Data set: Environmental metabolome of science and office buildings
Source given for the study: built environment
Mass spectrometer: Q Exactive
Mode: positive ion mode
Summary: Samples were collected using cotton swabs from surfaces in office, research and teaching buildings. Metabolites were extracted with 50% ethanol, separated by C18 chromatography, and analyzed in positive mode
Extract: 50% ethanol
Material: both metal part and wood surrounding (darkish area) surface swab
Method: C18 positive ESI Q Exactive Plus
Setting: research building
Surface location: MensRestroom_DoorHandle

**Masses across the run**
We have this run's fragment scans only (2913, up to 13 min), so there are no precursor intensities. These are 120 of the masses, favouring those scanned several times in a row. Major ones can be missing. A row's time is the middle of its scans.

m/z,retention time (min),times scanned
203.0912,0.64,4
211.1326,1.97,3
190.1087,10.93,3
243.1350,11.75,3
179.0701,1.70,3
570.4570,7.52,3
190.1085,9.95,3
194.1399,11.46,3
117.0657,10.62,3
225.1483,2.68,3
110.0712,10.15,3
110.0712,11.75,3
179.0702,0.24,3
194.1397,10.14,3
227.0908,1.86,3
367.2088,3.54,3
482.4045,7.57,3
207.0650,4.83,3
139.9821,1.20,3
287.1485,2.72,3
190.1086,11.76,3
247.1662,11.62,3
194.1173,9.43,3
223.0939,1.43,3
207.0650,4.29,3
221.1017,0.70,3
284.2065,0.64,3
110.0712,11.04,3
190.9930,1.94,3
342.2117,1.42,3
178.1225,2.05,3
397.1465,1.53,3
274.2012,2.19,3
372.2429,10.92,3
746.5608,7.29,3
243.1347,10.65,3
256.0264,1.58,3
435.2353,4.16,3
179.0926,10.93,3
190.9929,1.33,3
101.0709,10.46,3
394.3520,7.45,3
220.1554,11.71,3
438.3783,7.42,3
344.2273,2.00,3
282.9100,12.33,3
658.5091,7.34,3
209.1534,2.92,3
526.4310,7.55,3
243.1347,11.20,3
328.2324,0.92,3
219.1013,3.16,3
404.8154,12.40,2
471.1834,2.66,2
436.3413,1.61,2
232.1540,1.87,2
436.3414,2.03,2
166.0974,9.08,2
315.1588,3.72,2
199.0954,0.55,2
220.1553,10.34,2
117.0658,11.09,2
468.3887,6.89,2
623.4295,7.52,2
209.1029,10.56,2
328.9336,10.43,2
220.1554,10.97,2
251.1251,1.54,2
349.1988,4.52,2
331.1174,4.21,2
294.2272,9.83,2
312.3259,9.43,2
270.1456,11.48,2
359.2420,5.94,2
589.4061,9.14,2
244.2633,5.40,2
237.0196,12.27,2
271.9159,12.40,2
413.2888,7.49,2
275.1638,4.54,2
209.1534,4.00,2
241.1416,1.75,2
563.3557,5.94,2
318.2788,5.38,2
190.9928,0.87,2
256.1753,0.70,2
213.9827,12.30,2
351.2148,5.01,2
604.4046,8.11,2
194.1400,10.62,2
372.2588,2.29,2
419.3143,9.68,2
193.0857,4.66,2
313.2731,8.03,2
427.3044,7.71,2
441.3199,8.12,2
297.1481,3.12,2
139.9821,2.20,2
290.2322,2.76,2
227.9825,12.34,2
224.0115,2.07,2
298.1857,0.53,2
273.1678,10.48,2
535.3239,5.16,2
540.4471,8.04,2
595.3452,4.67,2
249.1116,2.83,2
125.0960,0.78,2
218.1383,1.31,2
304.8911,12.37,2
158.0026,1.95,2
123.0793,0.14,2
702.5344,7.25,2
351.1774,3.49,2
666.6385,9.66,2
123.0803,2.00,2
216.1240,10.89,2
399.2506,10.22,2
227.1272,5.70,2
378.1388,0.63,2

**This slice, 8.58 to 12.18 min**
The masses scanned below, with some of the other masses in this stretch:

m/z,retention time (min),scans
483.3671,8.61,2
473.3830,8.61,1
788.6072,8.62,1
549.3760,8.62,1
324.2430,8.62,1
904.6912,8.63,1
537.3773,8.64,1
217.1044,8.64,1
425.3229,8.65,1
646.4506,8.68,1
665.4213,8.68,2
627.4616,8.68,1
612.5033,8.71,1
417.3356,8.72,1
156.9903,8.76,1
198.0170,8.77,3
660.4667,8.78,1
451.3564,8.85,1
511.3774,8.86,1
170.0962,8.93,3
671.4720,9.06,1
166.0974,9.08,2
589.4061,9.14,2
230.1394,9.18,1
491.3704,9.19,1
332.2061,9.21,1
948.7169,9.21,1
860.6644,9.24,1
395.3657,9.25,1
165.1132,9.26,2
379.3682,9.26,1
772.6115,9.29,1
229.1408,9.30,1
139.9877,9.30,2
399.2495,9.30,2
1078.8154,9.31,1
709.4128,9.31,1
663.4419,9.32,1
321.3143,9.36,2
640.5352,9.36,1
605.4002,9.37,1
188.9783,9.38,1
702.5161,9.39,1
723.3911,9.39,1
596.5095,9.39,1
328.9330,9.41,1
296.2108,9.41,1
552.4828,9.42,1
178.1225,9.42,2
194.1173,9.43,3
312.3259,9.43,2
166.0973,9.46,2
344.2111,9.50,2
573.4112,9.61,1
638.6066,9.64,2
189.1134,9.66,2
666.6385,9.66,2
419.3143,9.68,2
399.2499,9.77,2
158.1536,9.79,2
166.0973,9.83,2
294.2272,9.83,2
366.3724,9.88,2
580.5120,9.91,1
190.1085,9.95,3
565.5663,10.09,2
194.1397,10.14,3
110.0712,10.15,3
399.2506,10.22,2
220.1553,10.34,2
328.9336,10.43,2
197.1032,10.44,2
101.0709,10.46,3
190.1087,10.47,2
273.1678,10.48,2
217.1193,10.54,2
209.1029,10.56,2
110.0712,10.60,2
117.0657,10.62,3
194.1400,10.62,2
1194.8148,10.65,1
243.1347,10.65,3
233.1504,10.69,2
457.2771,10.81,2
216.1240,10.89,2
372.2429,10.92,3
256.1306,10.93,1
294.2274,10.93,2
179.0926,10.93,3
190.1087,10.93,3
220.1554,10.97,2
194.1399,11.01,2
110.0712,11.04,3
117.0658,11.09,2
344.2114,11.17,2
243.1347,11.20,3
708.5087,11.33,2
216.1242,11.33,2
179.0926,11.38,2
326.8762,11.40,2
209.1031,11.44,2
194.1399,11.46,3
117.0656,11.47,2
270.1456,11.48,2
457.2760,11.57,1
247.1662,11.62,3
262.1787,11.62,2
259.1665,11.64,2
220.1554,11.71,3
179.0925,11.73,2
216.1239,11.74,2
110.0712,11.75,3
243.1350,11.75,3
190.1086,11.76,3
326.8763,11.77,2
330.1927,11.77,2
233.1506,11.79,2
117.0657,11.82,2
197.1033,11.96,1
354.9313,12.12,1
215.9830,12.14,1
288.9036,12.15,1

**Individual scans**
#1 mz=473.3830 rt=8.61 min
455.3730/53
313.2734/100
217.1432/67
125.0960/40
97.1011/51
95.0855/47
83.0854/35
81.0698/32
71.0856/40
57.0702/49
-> Best ion formula, uncertain: C27H53O6+.
Annotated peaks: 57.0702 C4H9+; 71.0856 C5H11+; 81.0698 C6H9+; 83.0854 C6H11+; 95.0855 C7H11+; 97.1011 C7H13+; 125.0960 C8H13O+; 217.1432 C11H21O4+; 313.2734 C19H37O3+; 455.3730 C27H51O5+

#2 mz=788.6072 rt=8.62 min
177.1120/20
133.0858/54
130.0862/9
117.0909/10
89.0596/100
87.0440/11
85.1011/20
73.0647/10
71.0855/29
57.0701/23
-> [M+NH4]+ of C40H82O13; a weak lead is CCCCCCCCCCCCCCCCOCCOCCOCCOCCOCCOCCOCCOCCOCCOCCOCCOCCO or something close to it. Confidence 0.52. Likely class: Organooxygen compounds.
Annotated peaks: 57.0701 C4H9+; 71.0855 C5H11+; 73.0647 C4H9O+; 85.1011 C6H13+; 87.0440 C4H7O2+; 89.0596 C4H9O2+; 117.0909 C6H13O2+; 133.0858 C6H13O3+; 177.1120 C8H17O4+
Possible structures for C40H82O13 [M+NH4]+ (probability): CCCCCCCCCCCCCCCCOCCOCCOCCOCCOCCOCCOCCOCCOCCOCCOCCOCCO, p=38%; CCCCCCCCC(CCCCCC)COCCOCCOCCOCCOCCOCCOCCOCCOCCOCCOCCOCCO, p=5%; CCCCCCCCCCCCC(CC)COCCOCCOCCOCCOCCOCCOCCOCCOCCOCCOCCOCCO, p=4%; something else, p=53%

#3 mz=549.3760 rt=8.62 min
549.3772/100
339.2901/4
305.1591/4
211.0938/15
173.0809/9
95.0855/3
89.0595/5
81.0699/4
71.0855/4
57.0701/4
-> Best ion formula, uncertain: C30H54NaO7+.
Annotated peaks: 57.0701 C4H9+; 71.0855 C5H11+; 81.0699 C6H9+; 95.0855 C7H11+; 173.0809 C8H13O4+; 211.0938 C9H16NaO4+; 305.1591 C14H25O7+; 339.2901 C21H39O3+; 549.3772 C30H54NaO7+ precursor

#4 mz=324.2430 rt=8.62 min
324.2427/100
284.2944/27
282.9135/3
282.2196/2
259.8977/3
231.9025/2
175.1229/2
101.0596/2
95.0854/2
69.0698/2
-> Best ion formula, uncertain: C21H30N3+.

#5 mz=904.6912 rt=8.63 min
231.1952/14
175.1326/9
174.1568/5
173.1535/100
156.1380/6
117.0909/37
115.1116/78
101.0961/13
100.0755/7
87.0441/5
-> Best ion formula, uncertain: C46H98NO15+. Confidence 0.66. Likely class: Organooxygen compounds.
Annotated peaks: 87.0441 C4H7O2+; 101.0961 C6H13O+; 115.1116 C7H15O+; 117.0909 C6H13O2+; 156.1380 C9H18NO+; 173.1535 C10H21O2+; 175.1326 C9H19O3+; 231.1952 C13H27O3+
Possible structures for C46H94O15 [M+NH4]+ (probability): CCCCOCC(C)OCC(C)OCC(C)OCC(C)OCC(C)OCC(C)OCC(C)OCC(C)OCC(C)OCC(C)OCC(C)OCC(C)OCC(C)OCC(C)O, p=43%; CCCCOC(C)COC(C)COC(C)COC(C)COC(C)COC(C)COC(C)COC(C)COC(C)COC(C)COC(C)COC(C)COC(C)COC(C)CO, p=9%; something else, p=48%

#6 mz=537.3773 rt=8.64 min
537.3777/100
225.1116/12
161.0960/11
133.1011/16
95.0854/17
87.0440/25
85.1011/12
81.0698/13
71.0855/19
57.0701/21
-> Best ion formula, uncertain: C29H54NaO7+.
Annotated peaks: 57.0701 C4H9+; 71.0855 C5H11+; 81.0698 C6H9+; 85.1011 C6H13+; 87.0440 C4H7O2+; 95.0854 C7H11+; 133.1011 C10H13+; 161.0960 C11H13O+; 225.1116 C12H17O4+; 537.3777 C29H54NaO7+ precursor

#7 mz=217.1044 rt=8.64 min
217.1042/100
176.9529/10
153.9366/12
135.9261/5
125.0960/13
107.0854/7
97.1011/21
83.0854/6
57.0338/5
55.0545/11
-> C8H18NaO5+; most likely C8H18O5 as [M+Na]+. No structure assigned. Confidence 0.75.
Annotated peaks: 55.0545 C4H7+; 57.0338 C3H5O+; 83.0854 C6H11+; 97.1011 C7H13+; 107.0854 C8H11+; 125.0960 C8H13O+; 217.1042 C8H18NaO5+ precursor

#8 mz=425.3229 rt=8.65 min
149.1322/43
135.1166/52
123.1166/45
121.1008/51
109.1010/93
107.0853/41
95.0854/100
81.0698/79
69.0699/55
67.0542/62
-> Small ions: 149.1322 C11H17+, 135.1166 C10H15+, 123.1166 C9H15+, 121.1008 C9H13+, 109.1010 C8H13+, 107.0853 C8H11+, 95.0854 C7H11+, 81.0698 C6H9+, 69.0699 C5H9+, 67.0542 C5H7+.

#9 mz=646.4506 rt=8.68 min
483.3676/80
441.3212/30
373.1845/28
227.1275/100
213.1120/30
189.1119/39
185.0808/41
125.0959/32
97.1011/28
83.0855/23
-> Best ion formula, uncertain: C34H64NO10+.
Annotated peaks: 83.0855 C6H11+; 97.1011 C7H13+; 125.0959 C8H13O+; 185.0808 C9H13O4+; 189.1119 C9H17O4+; 213.1120 C11H17O4+; 227.1275 C12H19O4+; 373.1845 C18H29O8+; 441.3212 C25H45O6+; 483.3676 C28H51O6+

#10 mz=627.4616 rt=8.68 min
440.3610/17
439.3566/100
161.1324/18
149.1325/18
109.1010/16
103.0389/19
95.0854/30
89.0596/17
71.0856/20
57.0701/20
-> Ion formula C39H63O6+; adduct and structure open. A better scan would help confirm this. Confidence 0.91.
Annotated peaks: 57.0701 C4H9+; 71.0856 C5H11+; 95.0854 C7H11+; 103.0389 C4H7O3+; 109.1010 C8H13+; 149.1325 C11H17+; 161.1324 C12H17+; 439.3566 C30H47O2+

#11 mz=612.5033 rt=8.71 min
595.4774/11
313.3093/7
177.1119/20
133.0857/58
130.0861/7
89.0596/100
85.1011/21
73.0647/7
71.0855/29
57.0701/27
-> [M+NH4]+ of C32H66O9; a weak lead is CCCCCCCCCCCCCCCCOCCOCCOCCOCCOCCOCCOCCOCCO or something close to it. Confidence 0.68. Likely class: Organooxygen compounds.
Annotated peaks: 57.0701 C4H9+; 71.0855 C5H11+; 73.0647 C4H9O+; 85.1011 C6H13+; 313.3093 C20H41O2+; 595.4774 C32H67O9+

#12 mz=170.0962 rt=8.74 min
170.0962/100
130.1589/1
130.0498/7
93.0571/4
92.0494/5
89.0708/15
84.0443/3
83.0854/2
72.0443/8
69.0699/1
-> Ion formula C12H12N+; adduct and structure open.

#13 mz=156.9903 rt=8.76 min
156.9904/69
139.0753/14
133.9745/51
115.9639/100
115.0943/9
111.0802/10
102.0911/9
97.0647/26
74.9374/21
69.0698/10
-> Reads as inorganic or metal-containing ion. A better scan would help confirm this. Confidence 0.78.

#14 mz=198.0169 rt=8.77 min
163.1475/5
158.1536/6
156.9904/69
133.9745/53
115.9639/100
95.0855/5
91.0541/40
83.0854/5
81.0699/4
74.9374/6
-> No confident match or formula.

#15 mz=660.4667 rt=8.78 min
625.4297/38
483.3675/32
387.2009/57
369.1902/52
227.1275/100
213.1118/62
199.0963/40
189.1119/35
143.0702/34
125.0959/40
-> Best ion formula, uncertain: C35H66NO10+.
Annotated peaks: 125.0959 C8H13O+; 143.0702 C7H11O3+; 189.1119 C9H17O4+; 199.0963 C10H15O4+; 213.1118 C11H17O4+; 227.1275 C12H19O4+; 387.2009 C19H31O8+; 483.3675 C28H51O6+; 625.4297 C35H61O9+

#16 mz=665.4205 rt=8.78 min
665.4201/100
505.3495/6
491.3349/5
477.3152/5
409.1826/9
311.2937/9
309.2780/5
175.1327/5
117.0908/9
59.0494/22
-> Best ion formula, uncertain: C35H62NaO10+.
Annotated peaks: 59.0494 C3H7O+; 117.0908 C6H13O2+; 175.1327 C9H19O3+; 309.2780 C20H37O2+; 311.2937 C20H39O2+; 409.1826 C19H30NaO8+; 505.3495 C28H50NaO6+; 665.4201 C35H62NaO10+ precursor

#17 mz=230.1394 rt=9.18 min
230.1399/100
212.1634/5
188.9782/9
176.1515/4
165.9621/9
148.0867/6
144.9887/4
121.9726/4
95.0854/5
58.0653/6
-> Ion formula C12H16N5+; adduct and structure open. A better scan would help confirm this.

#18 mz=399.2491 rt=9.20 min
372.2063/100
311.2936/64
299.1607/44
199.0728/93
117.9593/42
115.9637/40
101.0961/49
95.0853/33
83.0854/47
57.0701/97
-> [M+H]+ of C18H39O7P, probably Tri(butoxyethyl)phosphate, CCCCOCCOP(=O)(OCCOCCCC)OCCOCCCC. Confidence 0.87. Likely class: Organic phosphoric acids and derivatives.
Annotated peaks: 57.0701 C4H9+; 83.0854 C6H11+; 95.0853 C7H11+; 101.0961 C6H13O+; 199.0728 C6H16O5P+; 299.1607 C12H28O6P+
Possible structures for C18H39O7P [M+H]+ (probability): Tri(butoxyethyl)phosphate, CCCCOCCOP(=O)(OCCOCCCC)OCCOCCCC, p=87%; something else, p=13%

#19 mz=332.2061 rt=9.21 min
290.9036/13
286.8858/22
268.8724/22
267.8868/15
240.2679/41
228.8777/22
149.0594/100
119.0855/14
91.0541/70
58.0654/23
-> Best ion formula, uncertain: C16H30NO6+. The call may need more than this one scan. Confidence 0.60.
Annotated peaks: 58.0654 C3H8N+; 91.0541 C7H7+; 119.0855 C9H11+; 149.0594 C9H9O2+

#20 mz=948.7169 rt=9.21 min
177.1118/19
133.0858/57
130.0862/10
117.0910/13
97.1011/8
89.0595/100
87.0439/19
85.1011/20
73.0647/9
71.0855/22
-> C48H102NO16+; most likely C48H98O16 as [M+NH4]+. No structure assigned. Confidence 0.88.
Annotated peaks: 71.0855 C5H11+; 73.0647 C4H9O+; 85.1011 C6H13+; 87.0439 C4H7O2+; 89.0595 C4H9O2+; 97.1011 C7H13+; 117.0910 C6H13O2+; 133.0858 C6H13O3+; 177.1118 C8H17O4+
Possible structures for C48H98O16 [M+NH4]+ (probability): CCCCCCCCCCCCCCCCCCOCCOCCOCCOCCOCCOCCOCCOCCOCCOCCOCCOCCOCCOCCOCCO, p=48%; something else, p=52%

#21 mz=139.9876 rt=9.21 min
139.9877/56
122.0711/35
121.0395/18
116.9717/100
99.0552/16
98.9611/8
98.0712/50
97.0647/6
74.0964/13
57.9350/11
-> No annotation.

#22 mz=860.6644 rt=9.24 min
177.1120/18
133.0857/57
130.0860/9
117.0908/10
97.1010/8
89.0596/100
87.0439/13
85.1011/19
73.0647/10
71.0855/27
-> C44H94NO14+; most likely C44H90O14 as [M+NH4]+. No structure assigned. Confidence 0.86.
Annotated peaks: 71.0855 C5H11+; 73.0647 C4H9O+; 85.1011 C6H13+; 87.0439 C4H7O2+; 89.0596 C4H9O2+; 97.1010 C7H13+; 117.0908 C6H13O2+; 133.0857 C6H13O3+; 177.1120 C8H17O4+
Possible structures for C44H90O14 [M+NH4]+ (probability): CCCCCCCCCCCCCCCCCCOCCOCCOCCOCCOCCOCCOCCOCCOCCOCCOCCOCCOCCO, p=51%; something else, p=49%

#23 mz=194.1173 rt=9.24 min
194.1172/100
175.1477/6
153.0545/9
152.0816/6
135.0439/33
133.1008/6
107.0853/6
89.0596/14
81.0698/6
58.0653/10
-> C11H16NO2+; most likely C11H15NO2 as [M+H]+. No structure assigned. Confidence 0.82.
Annotated peaks: 58.0653 C3H8N+; 81.0698 C6H9+; 107.0853 C8H11+; 133.1008 C10H13+; 135.0439 C8H7O2+; 194.1172 C11H16NO2+ precursor

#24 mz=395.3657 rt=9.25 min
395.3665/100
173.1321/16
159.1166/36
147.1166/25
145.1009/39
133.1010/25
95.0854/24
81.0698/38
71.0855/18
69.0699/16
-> C29H47+; most likely C29H50O2 as [M+H-2H2O]+. No structure assigned. Confidence 0.86. Likely class: Steroids and steroid derivatives.
Annotated peaks: 69.0699 C5H9+; 71.0855 C5H11+; 81.0698 C6H9+; 95.0854 C7H11+; 133.1010 C10H13+; 145.1009 C11H13+; 147.1166 C11H15+; 159.1166 C12H15+; 173.1321 C13H17+; 395.3665 C29H47+ precursor

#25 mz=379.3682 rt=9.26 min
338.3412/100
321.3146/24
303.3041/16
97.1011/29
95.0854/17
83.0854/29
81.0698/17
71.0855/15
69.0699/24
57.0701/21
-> Best ion formula, uncertain: C24H47N2O+. Another ion of the same compound would help confirm this. Confidence 0.65.
Annotated peaks: 57.0701 C4H9+; 69.0699 C5H9+; 71.0855 C5H11+; 81.0698 C6H9+; 83.0854 C6H11+; 95.0854 C7H11+; 97.1011 C7H13+; 303.3041 C22H39+; 321.3146 C22H41O+; 338.3412 C22H44NO+

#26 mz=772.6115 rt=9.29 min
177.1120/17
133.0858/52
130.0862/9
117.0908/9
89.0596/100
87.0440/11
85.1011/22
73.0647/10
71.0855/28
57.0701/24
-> [M+NH4]+ of C40H82O12; a weak lead is CCCCCCCCCCCCCCCCCCOCCOCCOCCOCCOCCOCCOCCOCCOCCOCCOCCO or something close to it. Confidence 0.58. Likely class: Organooxygen compounds.
Annotated peaks: 57.0701 C4H9+; 71.0855 C5H11+; 73.0647 C4H9O+; 85.1011 C6H13+; 87.0440 C4H7O2+; 89.0596 C4H9O2+; 117.0908 C6H13O2+; 133.0858 C6H13O3+; 177.1120 C8H17O4+

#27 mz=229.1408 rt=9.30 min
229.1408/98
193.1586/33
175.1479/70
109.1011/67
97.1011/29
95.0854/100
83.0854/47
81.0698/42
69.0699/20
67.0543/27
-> Not annotated.

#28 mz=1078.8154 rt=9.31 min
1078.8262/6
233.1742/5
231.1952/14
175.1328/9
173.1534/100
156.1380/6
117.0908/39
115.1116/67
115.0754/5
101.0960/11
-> Small ions: 173.1534 C10H21O2+, 156.1380 C9H18NO+, 117.0908 C6H13O2+, 115.1116 C7H15O+, 101.0960 C6H13O+.

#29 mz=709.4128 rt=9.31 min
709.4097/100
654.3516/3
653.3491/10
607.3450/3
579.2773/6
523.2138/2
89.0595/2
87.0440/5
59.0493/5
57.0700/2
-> Precursor loses C4H8 to 653.3491. Small ions: 89.0595 C4H9O2+, 87.0440 C4H7O2+, 59.0493 C3H7O+, 57.0700 C4H9+.

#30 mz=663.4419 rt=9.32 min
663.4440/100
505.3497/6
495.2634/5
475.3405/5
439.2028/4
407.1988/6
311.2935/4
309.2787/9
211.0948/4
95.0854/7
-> Best ion formula, uncertain: C36H64NaO9+.
Annotated peaks: 95.0854 C7H11+; 211.0948 C9H16NaO4+; 309.2787 C20H37O2+; 311.2935 C20H39O2+; 505.3497 C28H50NaO6+; 663.4440 C36H64NaO9+ precursor

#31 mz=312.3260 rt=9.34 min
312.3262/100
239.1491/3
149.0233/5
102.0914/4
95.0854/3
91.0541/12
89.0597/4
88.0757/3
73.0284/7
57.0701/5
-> Ion formula C20H42NO+; adduct and structure open. Possibly formed in the source.

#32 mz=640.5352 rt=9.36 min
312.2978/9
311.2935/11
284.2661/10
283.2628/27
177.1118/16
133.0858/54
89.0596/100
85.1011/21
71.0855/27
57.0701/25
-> [M+NH4]+ of C34H70O9; a weak lead is CCCCCCCCCCCCCCCCCCOCCOCCOCCOCCOCCOCCOCCOCCO or something close to it. Confidence 0.60. Likely class: Organooxygen compounds.
Annotated peaks: 57.0701 C4H9+; 71.0855 C5H11+; 85.1011 C6H13+; 283.2628 C18H35O2+; 311.2935 C20H39O2+

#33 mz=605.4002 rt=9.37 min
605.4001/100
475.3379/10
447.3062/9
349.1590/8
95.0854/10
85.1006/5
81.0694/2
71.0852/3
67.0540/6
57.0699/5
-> Best ion formula, uncertain: C33H58NaO8+.
Annotated peaks: 57.0699 C4H9+; 67.0540 C5H7+; 71.0852 C5H11+; 81.0694 C6H9+; 85.1006 C6H13+; 95.0854 C7H11+; 447.3062 C25H44NaO5+; 475.3379 C27H48NaO5+; 605.4001 C33H58NaO8+ precursor

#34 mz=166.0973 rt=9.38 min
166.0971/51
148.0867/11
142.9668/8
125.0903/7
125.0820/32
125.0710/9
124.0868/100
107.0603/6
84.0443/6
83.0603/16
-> C8H12N3O+; most likely C8H11N3O as [M+H]+. No structure assigned. Confidence 0.89.
Annotated peaks: 83.0603 C4H7N2+; 84.0443 C4H6NO+; 107.0603 C6H7N2+; 124.0868 C6H10N3+; 125.0710 C6H9N2O+; 148.0867 C8H10N3+; 166.0971 C8H12N3O+ precursor
Possible structures for C8H11N3O [M+H]+ (probability): N-(2,5-dimethylpyrimidin-4-yl)acetamide, CC(=O)Nc1nc(C)ncc1C (in silico), p=9%; CC(=O)Nc1cnc(C)nc1C (in silico), p=4%; CC(=O)Nc1nc(C)cnc1C (in silico), p=4%; something else, p=83%

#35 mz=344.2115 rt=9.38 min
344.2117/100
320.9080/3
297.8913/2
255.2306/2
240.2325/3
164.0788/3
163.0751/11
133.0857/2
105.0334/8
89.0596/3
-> Small ions: 133.0857 C6H13O3+, 89.0596 C4H9O2+.

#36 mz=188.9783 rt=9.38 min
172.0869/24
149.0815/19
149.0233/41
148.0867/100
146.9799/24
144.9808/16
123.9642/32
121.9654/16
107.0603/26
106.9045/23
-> No confident match or formula.

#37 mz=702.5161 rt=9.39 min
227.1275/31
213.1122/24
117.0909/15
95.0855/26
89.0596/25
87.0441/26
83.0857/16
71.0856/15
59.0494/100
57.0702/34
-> Best ion formula, uncertain: C38H72NO10+.
Annotated peaks: 57.0702 C4H9+; 59.0494 C3H7O+; 71.0856 C5H11+; 83.0857 C6H11+; 87.0441 C4H7O2+; 95.0855 C7H11+; 117.0909 C6H13O2+; 213.1122 C11H17O4+; 227.1275 C12H19O4+

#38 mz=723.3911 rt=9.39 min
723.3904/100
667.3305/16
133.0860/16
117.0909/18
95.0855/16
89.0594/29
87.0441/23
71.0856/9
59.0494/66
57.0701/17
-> Precursor loses C4H8 to 667.3305. Small ions: 133.0860 C6H13O3+, 117.0909 C6H13O2+, 95.0855 C7H11+, 89.0594 C4H9O2+, 87.0441 C4H7O2+, 71.0856 C5H11+, 59.0494 C3H7O+, 57.0701 C4H9+. Candidate ion formulas, none certain: C36H60NaO13+ 0.16.

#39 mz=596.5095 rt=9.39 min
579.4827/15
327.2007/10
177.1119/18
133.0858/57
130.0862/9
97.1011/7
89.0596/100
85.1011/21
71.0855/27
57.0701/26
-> [M+NH4]+ of C32H66O8; a weak lead is CCCCCCCCCCCCCCCCCCOCCOCCOCCOCCOCCOCCOCCO or something close to it. Confidence 0.51. Likely class: Organooxygen compounds.
Annotated peaks: 57.0701 C4H9+; 71.0855 C5H11+; 85.1011 C6H13+; 97.1011 C7H13+; 327.2007 C14H31O8+; 579.4827 C32H67O8+

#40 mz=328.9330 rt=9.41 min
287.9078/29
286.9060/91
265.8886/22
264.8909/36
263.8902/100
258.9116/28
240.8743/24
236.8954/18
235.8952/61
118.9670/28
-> Reads as inorganic or metal-containing ion. Confidence 0.80.

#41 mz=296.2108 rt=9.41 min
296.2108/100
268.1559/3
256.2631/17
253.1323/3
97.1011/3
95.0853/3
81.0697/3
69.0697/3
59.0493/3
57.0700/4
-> Small ions: 97.1011 C7H13+, 95.0853 C7H11+, 81.0697 C6H9+, 69.0697 C5H9+, 59.0493 C3H7O+, 57.0700 C4H9+.

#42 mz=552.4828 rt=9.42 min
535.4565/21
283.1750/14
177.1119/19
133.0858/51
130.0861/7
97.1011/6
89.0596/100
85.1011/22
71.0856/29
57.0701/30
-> [M+NH4]+ of C30H62O7; a weak lead is CCCCCCCCCCCCCCCCCCOCCOCCOCCOCCOCCOCCO or something close to it. Confidence 0.67. Likely class: Organooxygen compounds.
Annotated peaks: 57.0701 C4H9+; 71.0856 C5H11+; 85.1011 C6H13+; 97.1011 C7H13+; 283.1750 C12H27O7+; 535.4565 C30H63O7+

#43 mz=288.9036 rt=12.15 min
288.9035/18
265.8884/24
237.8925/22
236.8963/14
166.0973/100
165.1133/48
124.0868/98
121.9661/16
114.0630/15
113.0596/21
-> Unknown.

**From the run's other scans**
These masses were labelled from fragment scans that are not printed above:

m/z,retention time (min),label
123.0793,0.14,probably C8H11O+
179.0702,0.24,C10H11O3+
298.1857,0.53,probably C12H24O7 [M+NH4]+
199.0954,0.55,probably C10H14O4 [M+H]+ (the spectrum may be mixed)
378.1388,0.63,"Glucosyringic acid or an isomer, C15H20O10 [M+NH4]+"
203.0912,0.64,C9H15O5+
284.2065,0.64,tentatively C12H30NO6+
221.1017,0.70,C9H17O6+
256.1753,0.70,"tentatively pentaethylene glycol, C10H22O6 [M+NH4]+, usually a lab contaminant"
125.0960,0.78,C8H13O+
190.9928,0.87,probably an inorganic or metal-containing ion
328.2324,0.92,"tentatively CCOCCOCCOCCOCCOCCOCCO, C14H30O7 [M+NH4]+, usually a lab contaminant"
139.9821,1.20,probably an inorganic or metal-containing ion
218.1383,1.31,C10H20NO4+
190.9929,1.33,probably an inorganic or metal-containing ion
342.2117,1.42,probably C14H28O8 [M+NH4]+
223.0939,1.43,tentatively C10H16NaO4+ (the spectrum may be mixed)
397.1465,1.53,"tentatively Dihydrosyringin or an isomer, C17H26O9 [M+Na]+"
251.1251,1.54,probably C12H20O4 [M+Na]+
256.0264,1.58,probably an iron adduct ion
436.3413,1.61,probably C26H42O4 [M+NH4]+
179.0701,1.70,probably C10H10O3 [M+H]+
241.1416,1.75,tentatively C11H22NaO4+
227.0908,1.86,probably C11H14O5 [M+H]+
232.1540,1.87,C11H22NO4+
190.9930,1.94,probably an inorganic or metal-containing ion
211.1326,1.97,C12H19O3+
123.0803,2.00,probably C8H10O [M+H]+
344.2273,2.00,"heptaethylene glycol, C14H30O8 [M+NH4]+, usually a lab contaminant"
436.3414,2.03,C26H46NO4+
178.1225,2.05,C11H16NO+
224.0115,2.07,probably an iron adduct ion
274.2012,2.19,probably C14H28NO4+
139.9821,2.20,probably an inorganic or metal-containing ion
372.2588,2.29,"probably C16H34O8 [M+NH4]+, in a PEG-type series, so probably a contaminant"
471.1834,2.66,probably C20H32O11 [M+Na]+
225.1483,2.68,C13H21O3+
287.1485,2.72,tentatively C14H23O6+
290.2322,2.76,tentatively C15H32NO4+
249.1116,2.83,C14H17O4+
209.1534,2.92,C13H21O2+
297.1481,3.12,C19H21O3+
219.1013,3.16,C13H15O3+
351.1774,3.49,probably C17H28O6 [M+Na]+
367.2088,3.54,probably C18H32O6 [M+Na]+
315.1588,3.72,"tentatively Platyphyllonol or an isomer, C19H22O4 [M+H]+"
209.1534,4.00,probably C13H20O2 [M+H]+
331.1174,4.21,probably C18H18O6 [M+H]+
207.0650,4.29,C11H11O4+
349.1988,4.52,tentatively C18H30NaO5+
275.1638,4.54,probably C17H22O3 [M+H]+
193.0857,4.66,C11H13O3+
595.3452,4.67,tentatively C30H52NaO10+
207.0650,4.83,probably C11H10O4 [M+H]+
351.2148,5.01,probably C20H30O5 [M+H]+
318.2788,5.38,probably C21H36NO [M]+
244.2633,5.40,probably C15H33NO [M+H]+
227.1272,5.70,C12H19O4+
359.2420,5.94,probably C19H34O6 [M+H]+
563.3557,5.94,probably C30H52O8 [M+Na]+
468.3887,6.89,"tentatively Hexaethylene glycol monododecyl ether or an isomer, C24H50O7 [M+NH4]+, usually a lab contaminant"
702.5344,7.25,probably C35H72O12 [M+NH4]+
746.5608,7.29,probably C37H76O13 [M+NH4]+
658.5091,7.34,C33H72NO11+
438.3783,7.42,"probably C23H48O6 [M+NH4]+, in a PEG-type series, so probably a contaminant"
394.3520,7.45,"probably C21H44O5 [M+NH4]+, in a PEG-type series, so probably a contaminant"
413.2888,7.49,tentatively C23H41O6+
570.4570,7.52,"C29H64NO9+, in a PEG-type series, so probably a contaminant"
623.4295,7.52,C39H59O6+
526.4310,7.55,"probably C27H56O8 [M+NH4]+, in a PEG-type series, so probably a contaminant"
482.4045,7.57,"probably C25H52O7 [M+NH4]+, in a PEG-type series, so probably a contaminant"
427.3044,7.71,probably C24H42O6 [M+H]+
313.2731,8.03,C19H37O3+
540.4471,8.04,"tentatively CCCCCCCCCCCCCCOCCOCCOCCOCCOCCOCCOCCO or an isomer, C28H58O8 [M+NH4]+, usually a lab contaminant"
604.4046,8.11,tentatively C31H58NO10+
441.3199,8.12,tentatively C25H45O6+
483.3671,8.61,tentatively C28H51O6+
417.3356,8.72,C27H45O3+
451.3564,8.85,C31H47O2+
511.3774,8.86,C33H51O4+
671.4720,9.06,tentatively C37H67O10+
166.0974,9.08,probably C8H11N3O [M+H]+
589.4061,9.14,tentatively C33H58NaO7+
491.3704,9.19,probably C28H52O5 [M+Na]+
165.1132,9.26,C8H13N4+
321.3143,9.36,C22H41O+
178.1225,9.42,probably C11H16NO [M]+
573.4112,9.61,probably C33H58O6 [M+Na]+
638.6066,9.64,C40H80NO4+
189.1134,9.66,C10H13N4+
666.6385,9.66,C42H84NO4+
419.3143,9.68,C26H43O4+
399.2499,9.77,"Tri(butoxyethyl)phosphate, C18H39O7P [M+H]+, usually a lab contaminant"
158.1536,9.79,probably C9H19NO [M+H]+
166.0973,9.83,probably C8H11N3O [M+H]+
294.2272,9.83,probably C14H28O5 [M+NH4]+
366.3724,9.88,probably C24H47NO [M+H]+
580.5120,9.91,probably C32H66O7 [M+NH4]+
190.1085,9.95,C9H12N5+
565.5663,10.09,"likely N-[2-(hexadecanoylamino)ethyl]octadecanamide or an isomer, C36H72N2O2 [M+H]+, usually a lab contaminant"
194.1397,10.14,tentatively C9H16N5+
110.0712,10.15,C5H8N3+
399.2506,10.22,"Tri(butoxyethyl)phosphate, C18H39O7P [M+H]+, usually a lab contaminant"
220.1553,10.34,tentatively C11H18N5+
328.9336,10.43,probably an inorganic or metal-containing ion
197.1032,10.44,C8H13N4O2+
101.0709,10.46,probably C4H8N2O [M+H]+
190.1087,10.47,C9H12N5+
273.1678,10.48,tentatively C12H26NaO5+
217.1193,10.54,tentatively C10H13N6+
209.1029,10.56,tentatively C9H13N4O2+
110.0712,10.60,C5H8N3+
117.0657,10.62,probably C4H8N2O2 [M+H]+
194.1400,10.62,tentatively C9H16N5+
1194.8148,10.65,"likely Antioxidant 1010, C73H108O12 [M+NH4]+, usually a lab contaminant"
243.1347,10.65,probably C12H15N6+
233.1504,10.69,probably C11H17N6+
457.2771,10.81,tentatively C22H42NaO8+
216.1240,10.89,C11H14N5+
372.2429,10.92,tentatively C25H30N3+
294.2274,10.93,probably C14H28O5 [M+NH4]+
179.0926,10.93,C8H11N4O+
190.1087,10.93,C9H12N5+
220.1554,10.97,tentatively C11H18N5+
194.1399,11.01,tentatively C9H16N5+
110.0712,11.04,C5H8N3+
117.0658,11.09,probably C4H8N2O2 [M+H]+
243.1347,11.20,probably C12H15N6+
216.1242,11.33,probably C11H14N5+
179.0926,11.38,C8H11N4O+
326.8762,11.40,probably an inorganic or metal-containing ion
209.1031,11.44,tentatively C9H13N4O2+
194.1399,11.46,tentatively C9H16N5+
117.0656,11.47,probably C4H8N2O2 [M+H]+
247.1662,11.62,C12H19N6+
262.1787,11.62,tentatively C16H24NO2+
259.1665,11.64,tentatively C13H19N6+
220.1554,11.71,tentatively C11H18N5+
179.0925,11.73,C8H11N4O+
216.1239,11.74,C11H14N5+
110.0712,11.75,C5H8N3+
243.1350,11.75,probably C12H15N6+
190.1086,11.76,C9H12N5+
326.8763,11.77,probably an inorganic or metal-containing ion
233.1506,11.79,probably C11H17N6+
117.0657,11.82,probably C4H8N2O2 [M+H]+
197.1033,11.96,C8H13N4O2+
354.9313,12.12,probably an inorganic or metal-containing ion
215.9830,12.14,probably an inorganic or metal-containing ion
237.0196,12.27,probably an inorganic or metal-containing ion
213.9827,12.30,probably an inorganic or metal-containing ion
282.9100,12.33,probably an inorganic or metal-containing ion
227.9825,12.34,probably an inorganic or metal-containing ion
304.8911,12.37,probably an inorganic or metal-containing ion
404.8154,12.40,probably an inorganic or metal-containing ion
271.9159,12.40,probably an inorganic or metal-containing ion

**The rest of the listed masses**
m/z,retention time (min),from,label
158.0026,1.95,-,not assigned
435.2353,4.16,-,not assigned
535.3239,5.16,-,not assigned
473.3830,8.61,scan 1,tentatively C27H53O6+
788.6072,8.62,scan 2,"tentatively CCCCCCCCCCCCCCCCOCCOCCOCCOCCOCCOCCOCCOCCOCCOCCOCCOCCO or an isomer, C40H82O13 [M+NH4]+, usually a lab contaminant"
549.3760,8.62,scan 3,tentatively C30H54NaO7+
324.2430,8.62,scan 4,tentatively C21H30N3+
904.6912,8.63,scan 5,tentatively C46H98NO15+
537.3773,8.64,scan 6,tentatively C29H54NaO7+
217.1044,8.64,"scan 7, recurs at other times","probably C8H18O5 [M+Na]+ (perhaps background, or a peak's tail)"
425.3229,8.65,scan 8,not assigned
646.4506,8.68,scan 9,tentatively C34H64NO10+
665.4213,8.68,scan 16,tentatively C35H62NaO10+
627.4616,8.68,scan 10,probably C39H63O6+
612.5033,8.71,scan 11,"tentatively CCCCCCCCCCCCCCCCOCCOCCOCCOCCOCCOCCOCCOCCO or an isomer, C32H66O9 [M+NH4]+, usually a lab contaminant"
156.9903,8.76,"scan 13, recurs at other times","probably an inorganic or metal-containing ion (perhaps background, or a peak's tail)"
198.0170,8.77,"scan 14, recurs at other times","not assigned (perhaps background, or a peak's tail)"
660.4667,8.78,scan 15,tentatively C35H66NO10+
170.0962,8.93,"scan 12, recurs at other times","probably C12H12N+ (perhaps background, or a peak's tail)"
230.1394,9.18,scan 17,probably C12H16N5+
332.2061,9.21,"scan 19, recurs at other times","tentatively C16H30NO6+ (perhaps background, or a peak's tail)"
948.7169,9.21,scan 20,probably C48H98O16 [M+NH4]+
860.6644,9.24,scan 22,probably C44H90O14 [M+NH4]+
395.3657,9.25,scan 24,probably C29H50O2 [M+H-2H2O]+
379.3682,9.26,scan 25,tentatively C24H47N2O+
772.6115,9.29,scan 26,"tentatively CCCCCCCCCCCCCCCCCCOCCOCCOCCOCCOCCOCCOCCOCCOCCOCCOCCO or an isomer, C40H82O12 [M+NH4]+, usually a lab contaminant"
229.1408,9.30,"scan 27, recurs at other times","not assigned (perhaps background, or a peak's tail)"
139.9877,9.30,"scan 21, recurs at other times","not assigned (perhaps background, or a peak's tail)"
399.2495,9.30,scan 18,"likely Tri(butoxyethyl)phosphate, C18H39O7P [M+H]+, usually a lab contaminant"
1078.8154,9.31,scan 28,not assigned
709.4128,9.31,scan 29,not assigned
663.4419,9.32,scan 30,tentatively C36H64NaO9+
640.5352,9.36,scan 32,"tentatively CCCCCCCCCCCCCCCCCCOCCOCCOCCOCCOCCOCCOCCOCCO or an isomer, C34H70O9 [M+NH4]+, usually a lab contaminant"
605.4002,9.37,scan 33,tentatively C33H58NaO8+
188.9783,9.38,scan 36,not assigned
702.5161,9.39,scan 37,tentatively C38H72NO10+
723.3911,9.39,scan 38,not assigned
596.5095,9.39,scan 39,"tentatively CCCCCCCCCCCCCCCCCCOCCOCCOCCOCCOCCOCCOCCO or an isomer, C32H66O8 [M+NH4]+, usually a lab contaminant"
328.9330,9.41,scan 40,probably an inorganic or metal-containing ion
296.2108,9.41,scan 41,not assigned
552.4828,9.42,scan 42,"tentatively CCCCCCCCCCCCCCCCCCOCCOCCOCCOCCOCCOCCO or an isomer, C30H62O7 [M+NH4]+, usually a lab contaminant"
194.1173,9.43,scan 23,probably C11H15NO2 [M+H]+
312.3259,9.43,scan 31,probably C20H42NO+
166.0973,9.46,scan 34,probably C8H11N3O [M+H]+
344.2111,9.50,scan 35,not assigned
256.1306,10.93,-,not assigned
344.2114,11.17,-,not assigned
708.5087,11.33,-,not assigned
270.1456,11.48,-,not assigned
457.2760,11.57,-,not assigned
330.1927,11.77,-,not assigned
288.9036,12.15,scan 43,not assigned